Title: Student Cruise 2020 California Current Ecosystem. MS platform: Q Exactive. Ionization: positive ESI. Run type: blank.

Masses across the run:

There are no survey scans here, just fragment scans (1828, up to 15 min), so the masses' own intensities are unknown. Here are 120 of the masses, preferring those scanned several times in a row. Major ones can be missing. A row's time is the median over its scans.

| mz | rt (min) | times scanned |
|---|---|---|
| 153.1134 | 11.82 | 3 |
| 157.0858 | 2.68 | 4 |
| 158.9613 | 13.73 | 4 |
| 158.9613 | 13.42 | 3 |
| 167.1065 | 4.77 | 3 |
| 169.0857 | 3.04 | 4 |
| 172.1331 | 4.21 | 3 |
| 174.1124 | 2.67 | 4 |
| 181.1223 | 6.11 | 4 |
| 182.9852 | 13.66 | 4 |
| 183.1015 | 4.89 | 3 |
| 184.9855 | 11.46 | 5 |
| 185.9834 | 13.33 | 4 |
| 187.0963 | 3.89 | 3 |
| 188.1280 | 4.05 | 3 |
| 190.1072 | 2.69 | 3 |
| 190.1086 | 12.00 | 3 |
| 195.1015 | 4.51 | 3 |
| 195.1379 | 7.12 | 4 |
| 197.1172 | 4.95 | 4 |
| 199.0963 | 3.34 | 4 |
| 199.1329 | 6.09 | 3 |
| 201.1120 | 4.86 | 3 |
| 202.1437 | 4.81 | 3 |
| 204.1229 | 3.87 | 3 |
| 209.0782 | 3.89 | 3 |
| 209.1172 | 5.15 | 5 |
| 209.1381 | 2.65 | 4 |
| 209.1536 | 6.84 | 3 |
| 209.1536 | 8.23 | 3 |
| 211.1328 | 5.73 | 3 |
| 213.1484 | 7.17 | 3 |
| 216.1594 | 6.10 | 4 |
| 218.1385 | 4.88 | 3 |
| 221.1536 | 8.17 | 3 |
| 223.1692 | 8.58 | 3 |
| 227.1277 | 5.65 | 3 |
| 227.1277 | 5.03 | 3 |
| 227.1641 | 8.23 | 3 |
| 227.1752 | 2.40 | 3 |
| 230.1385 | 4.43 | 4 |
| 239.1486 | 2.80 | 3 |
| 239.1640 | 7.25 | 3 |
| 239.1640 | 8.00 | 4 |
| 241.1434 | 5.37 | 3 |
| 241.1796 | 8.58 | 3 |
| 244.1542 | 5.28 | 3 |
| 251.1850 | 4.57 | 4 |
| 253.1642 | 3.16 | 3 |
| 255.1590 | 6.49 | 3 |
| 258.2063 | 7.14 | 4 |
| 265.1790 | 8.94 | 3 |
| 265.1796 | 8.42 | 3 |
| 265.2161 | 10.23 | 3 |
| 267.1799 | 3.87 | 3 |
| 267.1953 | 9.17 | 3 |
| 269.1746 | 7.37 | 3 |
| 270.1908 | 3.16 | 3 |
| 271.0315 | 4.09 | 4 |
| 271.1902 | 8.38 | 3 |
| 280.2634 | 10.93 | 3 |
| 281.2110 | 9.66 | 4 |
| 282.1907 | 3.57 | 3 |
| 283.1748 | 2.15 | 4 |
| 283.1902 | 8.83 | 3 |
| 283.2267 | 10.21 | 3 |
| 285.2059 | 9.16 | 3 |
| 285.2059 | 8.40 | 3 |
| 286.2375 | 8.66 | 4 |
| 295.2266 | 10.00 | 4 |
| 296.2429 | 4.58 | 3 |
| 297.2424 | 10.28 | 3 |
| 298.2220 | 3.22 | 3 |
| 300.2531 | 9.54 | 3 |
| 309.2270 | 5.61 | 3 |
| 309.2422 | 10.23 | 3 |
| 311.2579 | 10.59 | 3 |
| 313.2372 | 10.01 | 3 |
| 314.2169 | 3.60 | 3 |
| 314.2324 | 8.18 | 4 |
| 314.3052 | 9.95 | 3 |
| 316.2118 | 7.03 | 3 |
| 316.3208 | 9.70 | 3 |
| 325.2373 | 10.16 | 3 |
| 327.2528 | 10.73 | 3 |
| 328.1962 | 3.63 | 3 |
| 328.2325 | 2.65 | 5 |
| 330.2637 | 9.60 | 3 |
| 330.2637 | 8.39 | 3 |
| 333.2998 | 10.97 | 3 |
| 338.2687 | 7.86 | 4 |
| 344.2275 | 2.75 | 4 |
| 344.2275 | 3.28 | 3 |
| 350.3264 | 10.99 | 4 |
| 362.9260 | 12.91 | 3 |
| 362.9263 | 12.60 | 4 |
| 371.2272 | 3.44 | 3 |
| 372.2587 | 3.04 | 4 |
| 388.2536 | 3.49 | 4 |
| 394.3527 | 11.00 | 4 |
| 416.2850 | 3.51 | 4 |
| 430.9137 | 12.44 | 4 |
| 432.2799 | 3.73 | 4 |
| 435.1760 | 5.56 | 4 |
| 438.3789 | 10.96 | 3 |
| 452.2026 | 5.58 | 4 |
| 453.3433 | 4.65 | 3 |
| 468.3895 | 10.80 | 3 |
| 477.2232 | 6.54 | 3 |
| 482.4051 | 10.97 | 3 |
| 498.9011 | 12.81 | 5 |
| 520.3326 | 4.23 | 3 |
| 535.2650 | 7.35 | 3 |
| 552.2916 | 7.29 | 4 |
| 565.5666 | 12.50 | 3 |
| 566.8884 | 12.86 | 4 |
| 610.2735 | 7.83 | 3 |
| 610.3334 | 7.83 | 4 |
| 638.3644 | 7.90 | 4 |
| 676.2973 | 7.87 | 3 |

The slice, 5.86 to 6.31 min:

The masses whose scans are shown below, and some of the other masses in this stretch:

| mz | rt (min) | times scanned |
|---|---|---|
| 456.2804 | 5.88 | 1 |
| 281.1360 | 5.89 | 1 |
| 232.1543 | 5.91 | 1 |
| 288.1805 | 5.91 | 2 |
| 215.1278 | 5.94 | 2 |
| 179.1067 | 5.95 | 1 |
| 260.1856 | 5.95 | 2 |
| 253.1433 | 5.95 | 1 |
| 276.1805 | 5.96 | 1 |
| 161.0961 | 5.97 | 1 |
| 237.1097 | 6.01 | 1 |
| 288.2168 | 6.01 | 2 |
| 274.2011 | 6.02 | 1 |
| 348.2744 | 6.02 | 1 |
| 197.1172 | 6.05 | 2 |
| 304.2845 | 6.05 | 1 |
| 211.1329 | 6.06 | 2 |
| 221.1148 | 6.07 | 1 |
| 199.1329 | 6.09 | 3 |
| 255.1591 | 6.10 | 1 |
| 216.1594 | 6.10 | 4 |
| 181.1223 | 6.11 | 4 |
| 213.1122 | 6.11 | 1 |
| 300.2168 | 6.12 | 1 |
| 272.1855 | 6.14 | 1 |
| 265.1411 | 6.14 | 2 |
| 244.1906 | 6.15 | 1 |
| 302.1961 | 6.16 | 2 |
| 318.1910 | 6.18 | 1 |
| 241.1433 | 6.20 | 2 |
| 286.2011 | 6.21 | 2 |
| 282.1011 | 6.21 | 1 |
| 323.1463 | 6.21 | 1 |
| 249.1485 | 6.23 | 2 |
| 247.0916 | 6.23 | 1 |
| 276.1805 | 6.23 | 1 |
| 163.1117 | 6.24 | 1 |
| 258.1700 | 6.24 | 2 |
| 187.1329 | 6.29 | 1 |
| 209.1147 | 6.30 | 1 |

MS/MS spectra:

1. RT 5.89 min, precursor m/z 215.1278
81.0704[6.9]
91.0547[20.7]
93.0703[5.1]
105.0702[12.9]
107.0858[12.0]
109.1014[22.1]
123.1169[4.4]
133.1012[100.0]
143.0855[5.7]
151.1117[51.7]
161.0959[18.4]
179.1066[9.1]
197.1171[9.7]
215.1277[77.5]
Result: Level 3: C11H18O4 | [M+H]+ | 2-Undecenedioic acid or isomer | C(=O)(O)C=CCCCCCCCC(=O)O. Compound class: Fatty Acyls.

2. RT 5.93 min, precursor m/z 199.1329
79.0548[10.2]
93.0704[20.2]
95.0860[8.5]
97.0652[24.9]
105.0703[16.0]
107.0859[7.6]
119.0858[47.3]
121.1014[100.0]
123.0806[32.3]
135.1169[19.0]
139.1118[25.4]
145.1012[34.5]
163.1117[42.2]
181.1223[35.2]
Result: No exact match. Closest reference: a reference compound, CC(C)(O)C1CC=C(CCO)C(O)C1 ([M+H-H2O]+ 183.1380), shifted by +15.9949 (+O). Ion formula C11H19O3+. The link is tentative.

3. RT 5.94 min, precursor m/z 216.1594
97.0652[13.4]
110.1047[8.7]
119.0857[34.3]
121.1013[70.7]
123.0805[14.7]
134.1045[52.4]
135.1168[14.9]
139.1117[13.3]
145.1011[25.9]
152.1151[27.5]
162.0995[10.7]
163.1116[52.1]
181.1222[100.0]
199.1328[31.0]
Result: Likely formula C11H18O3 ([M+NH4]+, ion C11H22NO3+). Confidence 0.96.
Ranked candidates for C11H18O3 [M+NH4]+:
- 0.30 5-(6-oxoheptyl)oxolan-2-one, CC(=O)CCCCCC1CCC(=O)O1
- 0.12 undecane-2,5,10-trione, CC(=O)CCCCC(=O)CCC(C)=O
- 0.04 CC(=O)CCCCC1OC(=O)CC1C (in silico)
- 0.54 none of these

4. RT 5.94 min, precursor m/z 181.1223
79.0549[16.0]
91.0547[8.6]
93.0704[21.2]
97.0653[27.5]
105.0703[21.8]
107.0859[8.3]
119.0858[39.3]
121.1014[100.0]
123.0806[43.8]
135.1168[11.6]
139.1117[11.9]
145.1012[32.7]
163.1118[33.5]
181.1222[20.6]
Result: Elutes with scan 3, and together they fit one molecule, C11H18O3, as [M+NH4]+ there and [M+H-H2O]+ here. The ion is then C11H17O2+.

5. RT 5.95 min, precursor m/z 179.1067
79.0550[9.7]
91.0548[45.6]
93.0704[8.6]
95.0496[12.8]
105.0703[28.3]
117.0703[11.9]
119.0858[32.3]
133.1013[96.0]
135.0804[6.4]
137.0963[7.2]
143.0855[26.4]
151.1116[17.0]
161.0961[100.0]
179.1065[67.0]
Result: Comes out with scan 1, and the two masses fit one molecule, C11H18O4, as [M+H]+ there and [M+H-2H2O]+ here. The ion is then C11H15O2+.

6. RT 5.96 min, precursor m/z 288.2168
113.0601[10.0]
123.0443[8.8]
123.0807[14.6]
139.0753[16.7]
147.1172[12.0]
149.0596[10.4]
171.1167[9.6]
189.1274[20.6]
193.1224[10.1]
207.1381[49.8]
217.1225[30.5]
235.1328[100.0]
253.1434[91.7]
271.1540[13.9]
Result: Peaks explained: 207.1381 C13H19O2+, 189.1274 C13H17O+, 139.0753 C8H11O2+. Likely formula C15H26O4 ([M+NH4]+, ion C15H30NO4+). Some main peaks are unassigned, so the spectrum may be mixed.

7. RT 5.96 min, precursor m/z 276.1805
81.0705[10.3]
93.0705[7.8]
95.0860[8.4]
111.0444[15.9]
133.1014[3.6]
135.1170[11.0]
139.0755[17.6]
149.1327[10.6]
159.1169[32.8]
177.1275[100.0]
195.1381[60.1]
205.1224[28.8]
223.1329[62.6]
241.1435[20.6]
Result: Fragment formulas: 241.1435 C13H21O4+, 223.1329 C13H19O3+, 205.1224 C13H17O2+, 195.1381 C12H19O2+, 177.1275 C12H17O+, 159.1169 C12H15+. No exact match. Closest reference: 2-(6-hydroxyhexyl)-3-methylidenebutanedioic acid, C=C(C(=O)O)C(CCCCCCO)C(=O)O ([M+NH4]+ 248.1492), shifted by +28.0313 (+C2H4). Likely C13H22O5, observed as [M+NH4]+. The formula is firmer than the structure.

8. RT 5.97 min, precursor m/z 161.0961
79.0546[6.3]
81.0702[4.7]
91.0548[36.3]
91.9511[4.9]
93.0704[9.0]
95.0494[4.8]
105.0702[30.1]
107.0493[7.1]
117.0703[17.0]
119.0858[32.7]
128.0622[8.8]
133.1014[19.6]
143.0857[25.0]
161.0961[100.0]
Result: Fragments: 119.0858 C9H11+, 91.0548 C7H7+. The ion is C11H13O+. Confidence 1.00.

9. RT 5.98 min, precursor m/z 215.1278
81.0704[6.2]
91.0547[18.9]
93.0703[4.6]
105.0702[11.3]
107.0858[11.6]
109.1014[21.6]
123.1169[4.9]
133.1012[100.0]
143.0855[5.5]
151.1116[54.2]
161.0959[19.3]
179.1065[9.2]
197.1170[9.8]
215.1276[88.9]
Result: Tentatively the lipid FA 11:2;O2 (C11H18O4, [M+H]+). Confidence 0.61.

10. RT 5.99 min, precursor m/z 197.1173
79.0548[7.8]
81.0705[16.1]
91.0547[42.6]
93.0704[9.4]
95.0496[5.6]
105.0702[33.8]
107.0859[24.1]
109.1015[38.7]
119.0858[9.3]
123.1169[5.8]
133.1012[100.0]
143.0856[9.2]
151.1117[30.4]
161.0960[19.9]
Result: Peaks explained: 151.1117 C10H15O+, 133.1012 C10H13+, 109.1015 C8H13+, 107.0859 C8H11+, 105.0702 C8H9+, 91.0547 C7H7+. The ion is C11H17O3+. Confidence 1.00.

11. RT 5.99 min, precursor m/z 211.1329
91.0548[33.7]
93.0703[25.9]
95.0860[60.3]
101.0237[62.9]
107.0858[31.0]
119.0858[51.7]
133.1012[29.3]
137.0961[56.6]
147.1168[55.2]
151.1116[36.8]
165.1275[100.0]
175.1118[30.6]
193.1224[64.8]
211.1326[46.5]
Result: The ion is C12H19O3+. Confidence 1.00.
Ranked candidates for C12H18O3 [M+H]+:
- 0.15 Pestatheranone A, CCCC(=O)CCCC1=C(C)C(=O)OC1
- 0.85 none of these

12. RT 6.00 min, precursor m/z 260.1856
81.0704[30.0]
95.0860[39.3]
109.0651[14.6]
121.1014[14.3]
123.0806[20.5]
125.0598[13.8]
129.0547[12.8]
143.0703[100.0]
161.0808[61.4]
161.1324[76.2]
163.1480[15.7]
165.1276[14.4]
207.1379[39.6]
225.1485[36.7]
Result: Fragments: 225.1485 C13H21O3+, 207.1379 C13H19O2+, 161.1324 C12H17+, 161.0808 C7H13O4+, 143.0703 C7H11O3+, 95.0860 C7H11+. Likely formula C13H22O4 ([M+NH4]+, ion C13H26NO4+). Confidence 0.97.

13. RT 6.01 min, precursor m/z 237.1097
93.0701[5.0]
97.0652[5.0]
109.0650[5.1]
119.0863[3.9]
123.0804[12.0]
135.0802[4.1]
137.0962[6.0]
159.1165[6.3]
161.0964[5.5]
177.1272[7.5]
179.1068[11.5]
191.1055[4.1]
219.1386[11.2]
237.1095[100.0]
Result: Elutes with scan 1, and the two masses fit one molecule, C11H18O4, as [M+H]+ there and [M+Na]+ here. That would make the ion C11H18NaO4+.

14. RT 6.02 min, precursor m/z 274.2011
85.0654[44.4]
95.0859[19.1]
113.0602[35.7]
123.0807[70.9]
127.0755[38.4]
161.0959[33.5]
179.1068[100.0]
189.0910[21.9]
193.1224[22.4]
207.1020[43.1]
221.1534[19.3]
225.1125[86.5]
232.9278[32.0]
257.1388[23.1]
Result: Likely formula C14H24O4 ([M+NH4]+, ion C14H28NO4+). Confidence 0.94.

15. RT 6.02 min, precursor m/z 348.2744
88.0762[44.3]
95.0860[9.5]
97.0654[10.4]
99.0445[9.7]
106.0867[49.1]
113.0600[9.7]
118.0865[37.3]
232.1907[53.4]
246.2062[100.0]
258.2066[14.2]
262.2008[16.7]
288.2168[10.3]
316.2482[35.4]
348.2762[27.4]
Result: Assigned ions: 246.2062 C13H28NO3+, 232.1907 C12H26NO3+. Likely formula C18H37NO5 ([M+H]+, ion C18H38NO5+). Confidence 0.75.

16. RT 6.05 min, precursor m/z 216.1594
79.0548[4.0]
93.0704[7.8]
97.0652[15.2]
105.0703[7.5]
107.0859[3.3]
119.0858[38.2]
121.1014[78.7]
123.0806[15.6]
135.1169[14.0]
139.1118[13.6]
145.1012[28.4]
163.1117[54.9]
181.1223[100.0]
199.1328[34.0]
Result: Likely formula C11H18O3 ([M+NH4]+, ion C11H22NO3+). Confidence 0.99.
Ranked candidates for C11H18O3 [M+NH4]+:
- 0.30 5-(6-oxoheptyl)oxolan-2-one, CC(=O)CCCCCC1CCC(=O)O1
- 0.12 undecane-2,5,10-trione, CC(=O)CCCCC(=O)CCC(C)=O
- 0.04 CC(=O)CCCCC1OC(=O)CC1C (in silico)
- 0.54 none of these

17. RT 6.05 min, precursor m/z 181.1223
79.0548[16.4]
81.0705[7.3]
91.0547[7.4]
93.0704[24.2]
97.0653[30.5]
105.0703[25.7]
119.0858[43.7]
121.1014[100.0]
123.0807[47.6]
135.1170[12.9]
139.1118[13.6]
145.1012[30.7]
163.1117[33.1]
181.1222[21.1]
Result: Appears at about the same time as scan 3, and together they fit one molecule, C11H18O3, as [M+NH4]+ there and [M+H-H2O]+ here. The ion is then C11H17O2+.

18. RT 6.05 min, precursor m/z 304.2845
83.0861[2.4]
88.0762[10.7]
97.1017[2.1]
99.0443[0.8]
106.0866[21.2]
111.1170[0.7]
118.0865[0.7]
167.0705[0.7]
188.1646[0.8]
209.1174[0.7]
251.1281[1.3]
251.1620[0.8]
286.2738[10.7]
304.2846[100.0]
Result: Likely formula C17H37NO3 ([M+H]+, ion C17H38NO3+). Confidence 0.92. Likely class: Organonitrogen compounds.
Ranked candidates for C17H37NO3 [M+H]+:
- 0.14 CCCCCCCCCCCC(O)CN(CCO)CCO (in silico)
- 0.03 CCCCCCCCCC(O)CCCN(CCO)CCO (in silico)
- 0.83 none of these

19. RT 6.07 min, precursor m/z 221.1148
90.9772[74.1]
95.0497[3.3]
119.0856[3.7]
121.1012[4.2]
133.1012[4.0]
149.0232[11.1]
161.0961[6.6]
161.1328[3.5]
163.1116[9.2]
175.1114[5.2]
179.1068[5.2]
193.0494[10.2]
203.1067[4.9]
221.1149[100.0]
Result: Elutes with scan 3, and together they fit one molecule, C11H18O3, as [M+NH4]+ there and [M+Na]+ here. So this ion is probably C11H18NaO3+.

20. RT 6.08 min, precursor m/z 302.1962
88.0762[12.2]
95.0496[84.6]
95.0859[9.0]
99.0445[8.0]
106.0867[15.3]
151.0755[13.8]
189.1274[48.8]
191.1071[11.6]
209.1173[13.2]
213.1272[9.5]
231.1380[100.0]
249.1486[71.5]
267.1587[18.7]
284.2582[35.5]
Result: Likely formula C15H24O5 ([M+NH4]+, ion C15H28NO5+). Confidence 0.97.

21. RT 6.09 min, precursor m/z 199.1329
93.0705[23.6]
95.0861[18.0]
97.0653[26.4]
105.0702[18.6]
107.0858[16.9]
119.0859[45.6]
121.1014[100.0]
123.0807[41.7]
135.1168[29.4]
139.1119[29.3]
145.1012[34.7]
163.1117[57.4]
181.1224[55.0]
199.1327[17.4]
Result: Comes out with scan 3, and together they fit one molecule, C11H18O3, as [M+NH4]+ there and [M+H]+ here. So this ion is probably C11H19O3+.

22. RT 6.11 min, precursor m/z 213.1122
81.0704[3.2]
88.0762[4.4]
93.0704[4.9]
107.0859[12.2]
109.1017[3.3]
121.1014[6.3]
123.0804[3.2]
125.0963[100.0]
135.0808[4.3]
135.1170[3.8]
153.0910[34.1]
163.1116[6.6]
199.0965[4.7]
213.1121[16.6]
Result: Likely formula C11H16O4 ([M+H]+, ion C11H17O4+). Confidence 0.84.

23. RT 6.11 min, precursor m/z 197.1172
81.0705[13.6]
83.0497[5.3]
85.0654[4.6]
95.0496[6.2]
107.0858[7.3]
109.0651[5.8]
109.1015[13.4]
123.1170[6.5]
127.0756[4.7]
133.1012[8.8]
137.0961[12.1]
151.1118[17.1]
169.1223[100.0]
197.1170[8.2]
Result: The ion is C11H17O3+. Confidence 1.00.

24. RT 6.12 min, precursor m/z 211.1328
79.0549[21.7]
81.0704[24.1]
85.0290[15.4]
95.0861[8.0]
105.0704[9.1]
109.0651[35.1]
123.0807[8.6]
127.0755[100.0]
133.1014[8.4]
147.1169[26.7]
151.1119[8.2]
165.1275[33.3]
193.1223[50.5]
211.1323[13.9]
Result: The ion is C12H19O3+. Confidence 1.00.

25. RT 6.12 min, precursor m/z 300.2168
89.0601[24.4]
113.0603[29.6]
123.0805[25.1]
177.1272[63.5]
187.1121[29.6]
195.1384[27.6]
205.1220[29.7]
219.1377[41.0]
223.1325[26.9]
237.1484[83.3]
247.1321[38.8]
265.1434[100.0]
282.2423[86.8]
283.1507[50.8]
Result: Tentative composition C16H30NO4+. The call may need more than this one scan. Confidence 0.61.

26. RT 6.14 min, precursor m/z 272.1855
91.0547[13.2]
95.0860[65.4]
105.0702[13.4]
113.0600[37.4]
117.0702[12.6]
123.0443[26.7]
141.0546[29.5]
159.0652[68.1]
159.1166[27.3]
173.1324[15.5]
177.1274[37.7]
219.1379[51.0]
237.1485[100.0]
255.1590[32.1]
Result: Fragments: 237.1485 C14H21O3+, 159.0652 C7H11O4+, 95.0860 C7H11+. The ion is C14H26NO4+. Confidence 1.00.

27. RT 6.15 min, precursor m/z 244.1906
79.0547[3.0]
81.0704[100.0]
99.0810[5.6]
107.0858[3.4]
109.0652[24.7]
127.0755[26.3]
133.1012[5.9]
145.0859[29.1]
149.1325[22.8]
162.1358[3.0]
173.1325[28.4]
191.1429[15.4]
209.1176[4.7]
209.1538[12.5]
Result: Likely formula C13H22O3 ([M+NH4]+, ion C13H26NO3+). Confidence 0.86.

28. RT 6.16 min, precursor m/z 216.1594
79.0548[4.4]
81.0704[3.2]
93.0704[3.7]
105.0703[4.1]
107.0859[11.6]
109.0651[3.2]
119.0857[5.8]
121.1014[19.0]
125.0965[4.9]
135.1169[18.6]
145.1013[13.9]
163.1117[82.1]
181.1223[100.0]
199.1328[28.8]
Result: Fragments: 181.1223 C11H17O2+, 163.1117 C11H15O+, 145.1013 C11H13+, 125.0965 C8H13O+, 119.0857 C9H11+, 107.0859 C8H11+. Level 3: related to the [M+NH4]+ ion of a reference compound, CC(C)(O)C1CC=C(CCO)C(O)C1, with -H2 (-2.0157 Da). Formula C11H18O3, [M+NH4]+. Likely change: two fewer hydrogens (one more ring or double bond). The scaffold is a hypothesis.

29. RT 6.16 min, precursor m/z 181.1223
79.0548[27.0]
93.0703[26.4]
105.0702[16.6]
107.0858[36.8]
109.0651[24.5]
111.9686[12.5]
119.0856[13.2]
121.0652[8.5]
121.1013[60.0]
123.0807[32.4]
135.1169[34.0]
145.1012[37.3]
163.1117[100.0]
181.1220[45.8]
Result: This mass peaks at the same time as that of scan 3, and together they fit one molecule, C11H18O3, as [M+NH4]+ there and [M+H-H2O]+ here. The ion is then C11H17O2+.

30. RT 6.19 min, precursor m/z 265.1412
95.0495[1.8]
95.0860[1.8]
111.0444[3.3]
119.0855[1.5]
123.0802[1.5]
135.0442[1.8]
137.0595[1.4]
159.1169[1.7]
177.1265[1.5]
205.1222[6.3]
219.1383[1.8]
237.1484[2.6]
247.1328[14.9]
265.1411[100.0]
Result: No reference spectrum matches. No confident formula. Small ions: 111.0444 C6H7O2+, 95.0860 C7H11+, 95.0495 C6H7O+.

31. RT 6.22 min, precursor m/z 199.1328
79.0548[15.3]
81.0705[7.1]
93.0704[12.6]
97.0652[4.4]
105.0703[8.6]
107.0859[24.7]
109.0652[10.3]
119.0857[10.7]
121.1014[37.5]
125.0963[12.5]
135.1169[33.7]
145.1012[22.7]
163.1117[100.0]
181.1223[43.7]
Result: This mass peaks at the same time as that of scan 3, and the two masses fit one molecule, C11H18O3, as [M+NH4]+ there and [M+H]+ here. So this ion is probably C11H19O3+.

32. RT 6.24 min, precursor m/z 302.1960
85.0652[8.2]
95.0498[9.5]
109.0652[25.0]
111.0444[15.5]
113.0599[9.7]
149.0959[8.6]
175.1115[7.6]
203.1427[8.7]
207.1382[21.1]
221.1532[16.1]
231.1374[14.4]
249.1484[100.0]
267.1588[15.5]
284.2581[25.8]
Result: Likely formula C15H24O5 ([M+NH4]+, ion C15H28NO5+). Confidence 0.93.

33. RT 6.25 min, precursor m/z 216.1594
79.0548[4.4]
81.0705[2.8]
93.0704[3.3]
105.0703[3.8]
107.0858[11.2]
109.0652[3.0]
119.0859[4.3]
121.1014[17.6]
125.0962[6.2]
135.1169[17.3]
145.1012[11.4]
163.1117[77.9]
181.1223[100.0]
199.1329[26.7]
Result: Level 3: related to the [M+NH4]+ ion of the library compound, CC(C)(O)C1CC=C(CCO)C(O)C1, with -H2 (-2.0157 Da). That gives C11H18O3 ([M+NH4]+). The scaffold is a hypothesis.

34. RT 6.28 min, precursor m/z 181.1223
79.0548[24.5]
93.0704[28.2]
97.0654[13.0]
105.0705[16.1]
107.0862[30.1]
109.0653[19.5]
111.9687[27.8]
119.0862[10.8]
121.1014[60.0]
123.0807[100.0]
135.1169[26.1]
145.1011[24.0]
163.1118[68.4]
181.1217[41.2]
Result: This mass peaks at the same time as that of scan 3, and together they fit one molecule, C11H18O3, as [M+NH4]+ there and [M+H-H2O]+ here. So this ion is probably C11H17O2+.

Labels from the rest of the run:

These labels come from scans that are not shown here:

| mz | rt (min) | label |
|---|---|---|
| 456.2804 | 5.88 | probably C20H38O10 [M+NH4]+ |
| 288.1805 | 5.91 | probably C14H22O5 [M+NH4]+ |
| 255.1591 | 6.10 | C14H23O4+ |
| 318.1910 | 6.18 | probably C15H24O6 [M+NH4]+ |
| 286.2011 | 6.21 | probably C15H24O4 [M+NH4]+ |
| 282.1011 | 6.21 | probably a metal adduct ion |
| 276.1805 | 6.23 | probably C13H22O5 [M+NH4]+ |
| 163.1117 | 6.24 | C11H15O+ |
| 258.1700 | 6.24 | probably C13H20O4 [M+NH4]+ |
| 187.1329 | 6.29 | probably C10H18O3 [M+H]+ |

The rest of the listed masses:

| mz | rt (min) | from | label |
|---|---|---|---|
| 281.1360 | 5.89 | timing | probably [M+Na]+ of the molecule that gives 276.1805 (C13H22O5) |
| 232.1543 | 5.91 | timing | probably [M+NH4]+ of the molecule that gives 215.1278 (tentatively 2-Undecenedioic acid or an isomer) |
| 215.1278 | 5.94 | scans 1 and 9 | tentatively 2-Undecenedioic acid or an isomer, C11H18O4 [M+H]+ |
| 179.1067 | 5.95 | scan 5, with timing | probably [M+H-2H2O]+ of the molecule that gives 215.1278 (tentatively 2-Undecenedioic acid or an isomer) |
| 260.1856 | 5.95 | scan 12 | probably C13H22O4 [M+NH4]+ |
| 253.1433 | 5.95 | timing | probably [M+H-H2O]+ of the molecule that gives 288.1805 (C14H22O5) |
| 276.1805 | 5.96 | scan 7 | probably C13H22O5 [M+NH4]+ |
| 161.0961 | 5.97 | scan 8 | C11H13O+ |
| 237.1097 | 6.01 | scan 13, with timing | probably [M+Na]+ of the molecule that gives 215.1278 (tentatively 2-Undecenedioic acid or an isomer) |
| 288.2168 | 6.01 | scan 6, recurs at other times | probably C15H26O4 [M+NH4]+ (the spectrum may be mixed) (perhaps background, or a peak's tail) |
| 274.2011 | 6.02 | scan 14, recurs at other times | probably C14H24O4 [M+NH4]+ (perhaps background, or a peak's tail) |
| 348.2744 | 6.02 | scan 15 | probably C18H37NO5 [M+H]+ |
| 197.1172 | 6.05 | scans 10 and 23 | C11H17O3+ |
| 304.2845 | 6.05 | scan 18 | probably C17H37NO3 [M+H]+ |
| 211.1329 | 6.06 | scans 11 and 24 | C12H19O3+ |
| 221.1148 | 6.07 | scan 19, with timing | probably [M+Na]+ of the molecule that gives 216.1594 (C11H18O3) |
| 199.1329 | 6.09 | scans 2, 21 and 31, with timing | probably [M+H]+ of the molecule that gives 216.1594 (C11H18O3) |
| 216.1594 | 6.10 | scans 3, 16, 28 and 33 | probably C11H18O3 [M+NH4]+ |
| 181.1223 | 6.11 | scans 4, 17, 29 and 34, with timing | probably [M+H-H2O]+ of the molecule that gives 216.1594 (C11H18O3) |
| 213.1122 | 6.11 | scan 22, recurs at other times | probably C11H16O4 [M+H]+ (perhaps background, or a peak's tail) |
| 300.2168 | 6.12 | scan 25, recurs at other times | tentatively C16H30NO4+ (perhaps background, or a peak's tail) |
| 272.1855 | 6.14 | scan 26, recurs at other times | C14H26NO4+ (perhaps background, or a peak's tail) |
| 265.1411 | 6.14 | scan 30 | not assigned |
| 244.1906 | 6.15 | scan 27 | probably C13H22O3 [M+NH4]+ |
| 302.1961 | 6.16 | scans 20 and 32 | probably C15H24O5 [M+NH4]+ |
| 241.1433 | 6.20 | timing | probably [M+H-H2O]+ of the molecule that gives 276.1805 (C13H22O5) |
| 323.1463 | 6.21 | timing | probably [M+Na]+ of the molecule that gives 318.1910 (C15H24O6) |
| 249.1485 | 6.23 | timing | probably [M+H-2H2O]+ of the molecule that gives 302.1961 (C15H24O5) |
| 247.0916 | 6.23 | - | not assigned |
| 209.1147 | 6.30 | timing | probably [M+Na]+ of the molecule that gives 187.1329 (C10H18O3) |

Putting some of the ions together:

- At 5.91 min, 2 masses probably come from one molecule, C14H22O5: 288.1805 [M+NH4]+ and 253.1433 [M+H-H2O]+.
- At 5.94 min, 4 masses probably come from one molecule, tentatively 2-Undecenedioic acid or an isomer (C11H18O4): 215.1278 [M+H]+, 237.1097 [M+Na]+, 232.1543 [M+NH4]+ and 179.1067 [M+H-2H2O]+.
- At 5.96 min, 2 masses probably come from one molecule, C13H22O5: 276.1805 [M+NH4]+ and 281.1360 [M+Na]+.
- At 6.10 min, 4 masses probably come from one molecule, C11H18O3: 216.1594 [M+NH4]+, 199.1329 [M+H]+, 221.1148 [M+Na]+ and 181.1223 [M+H-H2O]+.
- At 6.16 min, 2 masses probably come from one molecule, C15H24O5: 302.1961 [M+NH4]+ and 249.1485 [M+H-2H2O]+.
- At 6.18 min, 2 masses probably come from one molecule, C15H24O6: 318.1910 [M+NH4]+ and 323.1463 [M+Na]+.
- At 6.23 min, 2 masses probably come from one molecule, C13H22O5: 276.1805 [M+NH4]+ and 241.1433 [M+H-H2O]+.
- At 6.29 min, 2 masses probably come from one molecule, C10H18O3: 187.1329 [M+H]+ and 209.1147 [M+Na]+.